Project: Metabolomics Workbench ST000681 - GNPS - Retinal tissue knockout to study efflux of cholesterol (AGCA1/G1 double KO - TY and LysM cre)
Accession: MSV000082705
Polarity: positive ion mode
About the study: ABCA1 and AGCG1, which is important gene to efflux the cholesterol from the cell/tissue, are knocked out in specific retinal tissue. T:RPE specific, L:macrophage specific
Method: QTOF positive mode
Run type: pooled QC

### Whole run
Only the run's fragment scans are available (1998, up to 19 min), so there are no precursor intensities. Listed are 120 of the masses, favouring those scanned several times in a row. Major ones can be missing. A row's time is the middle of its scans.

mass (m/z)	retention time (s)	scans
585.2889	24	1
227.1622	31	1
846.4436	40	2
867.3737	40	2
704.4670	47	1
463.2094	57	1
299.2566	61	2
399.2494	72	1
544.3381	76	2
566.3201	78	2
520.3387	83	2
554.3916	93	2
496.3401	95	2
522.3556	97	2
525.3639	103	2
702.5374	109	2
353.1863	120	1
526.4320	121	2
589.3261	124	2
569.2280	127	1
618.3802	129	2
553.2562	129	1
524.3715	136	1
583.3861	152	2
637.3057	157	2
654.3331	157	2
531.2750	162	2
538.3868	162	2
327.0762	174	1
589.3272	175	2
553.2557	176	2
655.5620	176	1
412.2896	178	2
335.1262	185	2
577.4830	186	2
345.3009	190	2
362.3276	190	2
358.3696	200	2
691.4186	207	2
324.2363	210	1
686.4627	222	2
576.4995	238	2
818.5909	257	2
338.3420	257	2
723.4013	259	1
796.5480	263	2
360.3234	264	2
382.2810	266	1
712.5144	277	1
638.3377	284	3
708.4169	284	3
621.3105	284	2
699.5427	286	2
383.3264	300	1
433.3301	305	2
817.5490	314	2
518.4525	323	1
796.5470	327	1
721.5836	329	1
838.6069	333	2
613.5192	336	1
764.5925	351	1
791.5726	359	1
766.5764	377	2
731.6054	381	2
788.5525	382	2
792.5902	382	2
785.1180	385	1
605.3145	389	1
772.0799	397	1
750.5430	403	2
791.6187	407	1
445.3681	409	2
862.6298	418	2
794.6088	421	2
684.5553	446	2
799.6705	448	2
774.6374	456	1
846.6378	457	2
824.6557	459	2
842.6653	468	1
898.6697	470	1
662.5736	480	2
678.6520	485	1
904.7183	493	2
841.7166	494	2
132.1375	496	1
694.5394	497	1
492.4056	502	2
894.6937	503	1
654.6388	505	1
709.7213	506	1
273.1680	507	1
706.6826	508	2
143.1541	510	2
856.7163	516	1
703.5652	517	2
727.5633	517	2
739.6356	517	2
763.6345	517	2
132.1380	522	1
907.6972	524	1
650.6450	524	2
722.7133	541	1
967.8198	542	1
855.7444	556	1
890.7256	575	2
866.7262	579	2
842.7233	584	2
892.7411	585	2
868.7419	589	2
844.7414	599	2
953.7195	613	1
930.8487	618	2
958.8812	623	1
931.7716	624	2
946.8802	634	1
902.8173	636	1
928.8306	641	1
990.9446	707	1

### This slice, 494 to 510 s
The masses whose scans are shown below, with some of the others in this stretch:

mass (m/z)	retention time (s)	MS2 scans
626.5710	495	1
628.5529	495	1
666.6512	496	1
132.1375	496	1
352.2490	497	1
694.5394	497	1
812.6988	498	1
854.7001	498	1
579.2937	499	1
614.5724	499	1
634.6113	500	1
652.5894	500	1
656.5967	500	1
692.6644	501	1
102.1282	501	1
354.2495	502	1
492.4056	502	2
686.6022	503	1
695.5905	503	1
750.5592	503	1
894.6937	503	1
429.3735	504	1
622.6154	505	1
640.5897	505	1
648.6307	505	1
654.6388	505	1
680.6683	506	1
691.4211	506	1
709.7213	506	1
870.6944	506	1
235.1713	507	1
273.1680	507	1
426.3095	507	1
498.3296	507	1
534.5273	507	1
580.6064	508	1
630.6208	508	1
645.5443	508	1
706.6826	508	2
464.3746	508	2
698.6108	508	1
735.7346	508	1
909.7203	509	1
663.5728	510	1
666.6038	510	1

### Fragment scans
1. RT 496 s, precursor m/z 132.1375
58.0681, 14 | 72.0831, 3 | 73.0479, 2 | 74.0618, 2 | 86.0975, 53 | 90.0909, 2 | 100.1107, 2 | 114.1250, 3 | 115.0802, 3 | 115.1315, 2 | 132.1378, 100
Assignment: Best ion formula, uncertain: C7H18NO+. The call may need more than this one scan.

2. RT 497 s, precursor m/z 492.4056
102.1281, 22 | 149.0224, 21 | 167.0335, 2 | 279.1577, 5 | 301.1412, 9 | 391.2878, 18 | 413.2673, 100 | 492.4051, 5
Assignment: Best ion formula, uncertain: C30H54NO4+. This scan alone may not settle the call. Some main peaks are unassigned, so the spectrum may be mixed.

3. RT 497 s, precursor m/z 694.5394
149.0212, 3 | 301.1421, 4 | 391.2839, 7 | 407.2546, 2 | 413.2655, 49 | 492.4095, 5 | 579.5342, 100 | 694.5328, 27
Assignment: Composition C37H77NO8P+; not identified further.

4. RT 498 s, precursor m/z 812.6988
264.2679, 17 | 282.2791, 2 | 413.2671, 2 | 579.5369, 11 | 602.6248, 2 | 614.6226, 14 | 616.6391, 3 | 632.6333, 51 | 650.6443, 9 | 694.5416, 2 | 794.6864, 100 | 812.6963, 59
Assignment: Composition C48H94NO8+; not identified further. (p = 1.00). Likely class: Sphingolipids.
Fragment ions: 264.2679 C18H34N+; 579.5369 C37H71O4+; 614.6226 C42H80NO+; 632.6333 C42H82NO2+; 650.6443 C42H84NO3+; 794.6864 C48H92NO7+ loss of H2O; 812.6963 precursor

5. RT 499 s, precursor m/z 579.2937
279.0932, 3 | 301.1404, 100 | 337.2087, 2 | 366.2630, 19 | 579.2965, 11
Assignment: Composition C32H44NaO8+; not identified further. This scan alone may not settle the call. (p = 0.94).
Fragment ions: 301.1404 C16H22NaO4+; 579.2965 precursor

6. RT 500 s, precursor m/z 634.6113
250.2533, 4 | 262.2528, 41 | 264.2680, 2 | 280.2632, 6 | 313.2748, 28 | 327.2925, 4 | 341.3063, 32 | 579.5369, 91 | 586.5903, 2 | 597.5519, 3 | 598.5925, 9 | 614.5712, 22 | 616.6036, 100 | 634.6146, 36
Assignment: A weak lead: Cer 41:2;O2, C41H79NO3, [M+H]+. This scan alone may not settle the call. (p = 0.59).
Fragment ions: 250.2533 C17H32N+; 262.2528 C18H32N+; 280.2632 C18H34NO+; 313.2748 C19H37O3+; 341.3063 C21H41O3+; 598.5925 C41H76NO+ loss of 2 H2O; 616.6036 C41H78NO2+ loss of H2O; 634.6146 precursor

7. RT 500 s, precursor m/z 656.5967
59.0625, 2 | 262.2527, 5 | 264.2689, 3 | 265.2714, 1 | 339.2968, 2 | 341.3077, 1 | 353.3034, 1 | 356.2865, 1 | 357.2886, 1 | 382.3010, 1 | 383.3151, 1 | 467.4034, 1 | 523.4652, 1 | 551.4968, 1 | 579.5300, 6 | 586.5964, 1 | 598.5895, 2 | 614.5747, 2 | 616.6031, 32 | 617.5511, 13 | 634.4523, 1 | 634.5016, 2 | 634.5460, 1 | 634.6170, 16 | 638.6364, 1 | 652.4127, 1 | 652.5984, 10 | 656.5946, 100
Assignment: Appears at about the same time as scan 6, and the two masses fit one molecule, C41H79NO3, as [M+H]+ there and [M+Na]+ here. A weak lead: Cer 41:2;O2, C41H79NO3, [M+Na]+. This ion alone may not settle the call. (p = 0.61).
Fragment ions: 262.2527 C18H32N+; 264.2689 C18H34N+; 656.5946 precursor

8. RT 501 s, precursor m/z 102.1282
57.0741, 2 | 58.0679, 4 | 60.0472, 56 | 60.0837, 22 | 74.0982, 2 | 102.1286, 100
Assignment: Best ion formula, uncertain: C6H16N+.

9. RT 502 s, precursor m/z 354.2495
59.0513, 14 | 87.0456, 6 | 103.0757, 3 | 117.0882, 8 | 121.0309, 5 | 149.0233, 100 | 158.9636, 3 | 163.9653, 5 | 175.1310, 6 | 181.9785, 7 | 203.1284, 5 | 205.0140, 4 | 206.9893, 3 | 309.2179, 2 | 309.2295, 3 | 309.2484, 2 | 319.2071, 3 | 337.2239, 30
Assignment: Best ion formula, uncertain: C16H36NO7+. The call may need more than this one scan.

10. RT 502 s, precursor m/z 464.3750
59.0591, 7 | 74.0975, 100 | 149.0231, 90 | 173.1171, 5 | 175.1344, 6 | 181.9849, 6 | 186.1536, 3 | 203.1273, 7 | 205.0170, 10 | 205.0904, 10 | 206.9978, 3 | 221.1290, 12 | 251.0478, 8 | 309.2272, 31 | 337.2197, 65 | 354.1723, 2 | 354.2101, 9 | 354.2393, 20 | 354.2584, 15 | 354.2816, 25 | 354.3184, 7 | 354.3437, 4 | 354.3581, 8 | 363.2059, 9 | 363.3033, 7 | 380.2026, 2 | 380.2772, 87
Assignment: Best ion formula, uncertain: C28H50NO4+. (p = 0.84). Likely class: Benzene and substituted derivatives.
Ranked candidates for C28H46O4 [M+NH4]+: Didecyl phthalate, CCCCCCCCCCOC(=O)c1ccccc1C(=O)OCCCCCCCCCC (10%); not listed (90%)
Fragment ions: 74.0975 C4H12N+; 149.0231 C8H5O3+; 173.1171 C9H17O3+; 203.1273 C10H19O4+; 309.2272 C18H31NO3+•; 363.3033 C27H39+; 380.2772 C22H38NO4+ loss of C6H12

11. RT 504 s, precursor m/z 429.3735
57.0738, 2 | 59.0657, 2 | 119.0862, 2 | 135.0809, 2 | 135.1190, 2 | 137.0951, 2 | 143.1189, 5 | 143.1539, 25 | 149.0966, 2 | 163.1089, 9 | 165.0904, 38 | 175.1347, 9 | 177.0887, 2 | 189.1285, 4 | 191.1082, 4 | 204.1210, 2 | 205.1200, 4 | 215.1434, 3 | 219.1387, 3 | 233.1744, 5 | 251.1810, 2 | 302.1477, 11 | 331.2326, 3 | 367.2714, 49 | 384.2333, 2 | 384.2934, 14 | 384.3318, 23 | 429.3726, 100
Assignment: Best ion formula, uncertain: C29H49O2+. The call may need more than this one scan.

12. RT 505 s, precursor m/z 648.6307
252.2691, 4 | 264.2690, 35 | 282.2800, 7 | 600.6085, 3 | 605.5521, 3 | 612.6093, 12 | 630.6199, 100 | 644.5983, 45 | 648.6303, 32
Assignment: ceramide; Cer 18:1;O2/24:1; C42H81NO3; [M+H]+.
Fragment ions: 264.2690 C18H34N+; 282.2800 C18H36NO+; 612.6093 C42H78NO+ loss of 2 H2O; 630.6199 C42H80NO2+ loss of H2O; 648.6303 precursor

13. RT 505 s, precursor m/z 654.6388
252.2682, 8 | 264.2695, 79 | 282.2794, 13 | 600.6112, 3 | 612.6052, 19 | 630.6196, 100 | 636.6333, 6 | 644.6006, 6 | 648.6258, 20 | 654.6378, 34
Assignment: Best ion formula, uncertain: C41H84NO4+.

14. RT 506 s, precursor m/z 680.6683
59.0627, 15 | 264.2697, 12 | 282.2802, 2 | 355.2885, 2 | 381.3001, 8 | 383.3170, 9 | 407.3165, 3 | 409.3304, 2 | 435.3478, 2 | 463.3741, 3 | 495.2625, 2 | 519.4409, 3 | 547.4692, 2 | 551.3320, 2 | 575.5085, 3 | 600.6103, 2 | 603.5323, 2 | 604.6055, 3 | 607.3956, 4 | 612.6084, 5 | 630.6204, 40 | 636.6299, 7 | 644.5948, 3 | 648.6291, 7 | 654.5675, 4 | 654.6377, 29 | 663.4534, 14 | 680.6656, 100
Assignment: Reads as inorganic or metal-containing ion. This scan alone may not settle the call. (p = 0.75)

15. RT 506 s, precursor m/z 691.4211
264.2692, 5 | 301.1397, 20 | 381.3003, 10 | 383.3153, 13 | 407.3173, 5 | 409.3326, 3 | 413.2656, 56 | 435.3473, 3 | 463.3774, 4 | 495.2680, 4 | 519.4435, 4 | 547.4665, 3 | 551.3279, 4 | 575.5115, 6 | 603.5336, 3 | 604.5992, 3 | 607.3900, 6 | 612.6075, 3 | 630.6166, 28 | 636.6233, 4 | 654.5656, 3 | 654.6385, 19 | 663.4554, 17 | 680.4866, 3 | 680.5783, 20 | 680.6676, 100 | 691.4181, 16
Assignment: Best ion formula, uncertain: C40H60NaO8+. This scan alone may not settle the call. Some main peaks are unassigned, so the spectrum may be mixed.

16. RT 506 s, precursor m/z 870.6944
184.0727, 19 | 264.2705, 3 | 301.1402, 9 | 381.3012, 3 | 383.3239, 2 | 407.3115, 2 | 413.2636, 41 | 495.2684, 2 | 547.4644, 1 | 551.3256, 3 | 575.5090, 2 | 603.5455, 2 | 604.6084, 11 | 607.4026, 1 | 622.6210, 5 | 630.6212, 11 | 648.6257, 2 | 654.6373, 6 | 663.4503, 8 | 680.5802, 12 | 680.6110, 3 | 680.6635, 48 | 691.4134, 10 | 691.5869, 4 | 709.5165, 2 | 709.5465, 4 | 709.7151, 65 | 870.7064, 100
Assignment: Best ion formula, uncertain: C50H97NO8P+. (p = 0.57).
Fragment ions: 184.0727 C5H15NO4P+; 301.1402 C11H26O7P+; 381.3012 C23H41O4+; 413.2636 C19H42O7P+; 654.6373 C41H84NO4+; 680.6110 C42H83NO3P+

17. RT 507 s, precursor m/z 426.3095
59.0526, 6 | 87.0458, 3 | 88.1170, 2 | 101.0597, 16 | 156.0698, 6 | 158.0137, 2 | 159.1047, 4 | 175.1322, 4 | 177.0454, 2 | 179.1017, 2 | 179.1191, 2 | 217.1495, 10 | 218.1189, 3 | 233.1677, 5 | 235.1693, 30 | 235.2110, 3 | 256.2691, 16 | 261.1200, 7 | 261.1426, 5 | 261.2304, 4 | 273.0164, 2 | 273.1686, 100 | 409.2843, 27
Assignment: Tentative formulas, best first: C24H41N3NaO2+, score 0.33.

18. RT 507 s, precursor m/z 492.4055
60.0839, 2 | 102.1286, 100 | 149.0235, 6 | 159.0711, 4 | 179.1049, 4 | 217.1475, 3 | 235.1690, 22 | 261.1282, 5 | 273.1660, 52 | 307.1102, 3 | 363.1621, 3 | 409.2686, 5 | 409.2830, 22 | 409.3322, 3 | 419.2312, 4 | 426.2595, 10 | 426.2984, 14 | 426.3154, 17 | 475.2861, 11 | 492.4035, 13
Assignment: Best ion formula, uncertain: C30H54NO4+. (p = 0.53).
Fragment ions: 102.1286 C6H16N+; 149.0235 C8H5O3+; 235.1690 C15H23O2+; 492.4035 precursor

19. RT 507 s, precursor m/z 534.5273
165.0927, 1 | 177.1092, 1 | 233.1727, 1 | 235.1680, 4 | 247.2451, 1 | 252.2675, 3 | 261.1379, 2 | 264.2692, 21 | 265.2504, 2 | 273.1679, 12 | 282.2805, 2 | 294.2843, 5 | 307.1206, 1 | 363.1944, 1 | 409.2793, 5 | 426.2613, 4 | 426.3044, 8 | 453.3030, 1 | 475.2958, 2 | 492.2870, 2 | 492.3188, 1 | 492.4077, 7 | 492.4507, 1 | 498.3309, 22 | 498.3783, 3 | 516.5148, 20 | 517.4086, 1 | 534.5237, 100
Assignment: Best ion formula, uncertain: C35H68NO2+.

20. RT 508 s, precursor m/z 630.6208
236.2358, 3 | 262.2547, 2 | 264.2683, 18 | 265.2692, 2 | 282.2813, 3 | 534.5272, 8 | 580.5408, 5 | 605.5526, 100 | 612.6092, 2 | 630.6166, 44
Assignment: Appears at about the same time as scan 12, and together they fit one molecule, C42H81NO3, as [M+H]+ there and [M+H-H2O]+ here. The ion is then C42H80NO2+.

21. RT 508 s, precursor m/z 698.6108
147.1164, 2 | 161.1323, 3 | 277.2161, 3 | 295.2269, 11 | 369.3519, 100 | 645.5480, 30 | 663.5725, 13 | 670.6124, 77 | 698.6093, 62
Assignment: Composition C45H80NO4+; not identified further. (p = 0.98). Likely class: Steroids and steroid derivatives.
Fragment ions: 295.2269 C18H31O3+; 369.3519 C27H45+; 663.5725 C45H75O3+ loss of H2O + NH3; 670.6124 C44H80NO3+ loss of CO; 698.6093 precursor

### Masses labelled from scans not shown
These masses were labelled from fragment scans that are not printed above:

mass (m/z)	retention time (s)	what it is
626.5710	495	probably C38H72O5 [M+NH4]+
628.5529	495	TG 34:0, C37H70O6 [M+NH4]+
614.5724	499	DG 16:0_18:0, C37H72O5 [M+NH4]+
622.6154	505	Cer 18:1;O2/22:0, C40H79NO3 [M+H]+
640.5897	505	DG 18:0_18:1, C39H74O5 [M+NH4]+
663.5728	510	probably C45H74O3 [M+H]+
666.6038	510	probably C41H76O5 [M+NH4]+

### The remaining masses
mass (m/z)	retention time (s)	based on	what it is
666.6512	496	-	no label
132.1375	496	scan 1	tentatively C7H18NO+
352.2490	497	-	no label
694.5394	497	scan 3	probably C37H77NO8P+
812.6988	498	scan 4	C48H94NO8+
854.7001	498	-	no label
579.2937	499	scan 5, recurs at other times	probably C32H44NaO8+ (perhaps background, or a peak's tail)
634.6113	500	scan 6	tentatively Cer 41:2;O2, C41H79NO3 [M+H]+
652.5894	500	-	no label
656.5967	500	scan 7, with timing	probably [M+Na]+ of the molecule that gives 634.6113 (tentatively Cer 41:2;O2)
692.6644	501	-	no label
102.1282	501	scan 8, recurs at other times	tentatively C6H16N+ (perhaps background, or a peak's tail)
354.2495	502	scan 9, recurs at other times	tentatively C16H36NO7+ (perhaps background, or a peak's tail)
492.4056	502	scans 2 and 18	tentatively C30H54NO4+ (the spectrum may be mixed)
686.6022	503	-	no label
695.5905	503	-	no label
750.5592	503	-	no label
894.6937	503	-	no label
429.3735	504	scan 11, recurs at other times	tentatively C29H49O2+ (perhaps background, or a peak's tail)
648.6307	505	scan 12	Cer 18:1;O2/24:1, C42H81NO3 [M+H]+
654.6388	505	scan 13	tentatively C41H84NO4+
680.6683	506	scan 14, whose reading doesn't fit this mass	no label
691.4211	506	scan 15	tentatively C40H60NaO8+ (the spectrum may be mixed)
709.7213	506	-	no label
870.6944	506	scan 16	tentatively C50H97NO8P+
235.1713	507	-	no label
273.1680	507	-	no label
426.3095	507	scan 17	no label
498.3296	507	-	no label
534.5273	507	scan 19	tentatively C35H68NO2+
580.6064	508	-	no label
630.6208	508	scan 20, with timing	probably [M+H-H2O]+ of the molecule that gives 648.6307 (Cer 18:1;O2/24:1)
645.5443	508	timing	probably [M+Na]+ of the molecule that gives 640.5897 (DG 18:0_18:1)
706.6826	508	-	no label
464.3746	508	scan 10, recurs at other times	tentatively C28H50NO4+ (perhaps background, or a peak's tail)
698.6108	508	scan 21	C45H80NO4+
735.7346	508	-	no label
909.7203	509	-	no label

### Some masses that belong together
- At 500 s, 2 masses probably come from one molecule, tentatively Cer 41:2;O2 (C41H79NO3): 634.6113 [M+H]+ and 656.5967 [M+Na]+.
- At 505 s, 2 masses probably come from one molecule, DG 18:0_18:1 (C39H74O5): 640.5897 [M+NH4]+ and 645.5443 [M+Na]+.
- At 505 s, 2 masses probably come from one molecule, Cer 18:1;O2/24:1 (C42H81NO3): 648.6307 [M+H]+ and 630.6208 [M+H-H2O]+.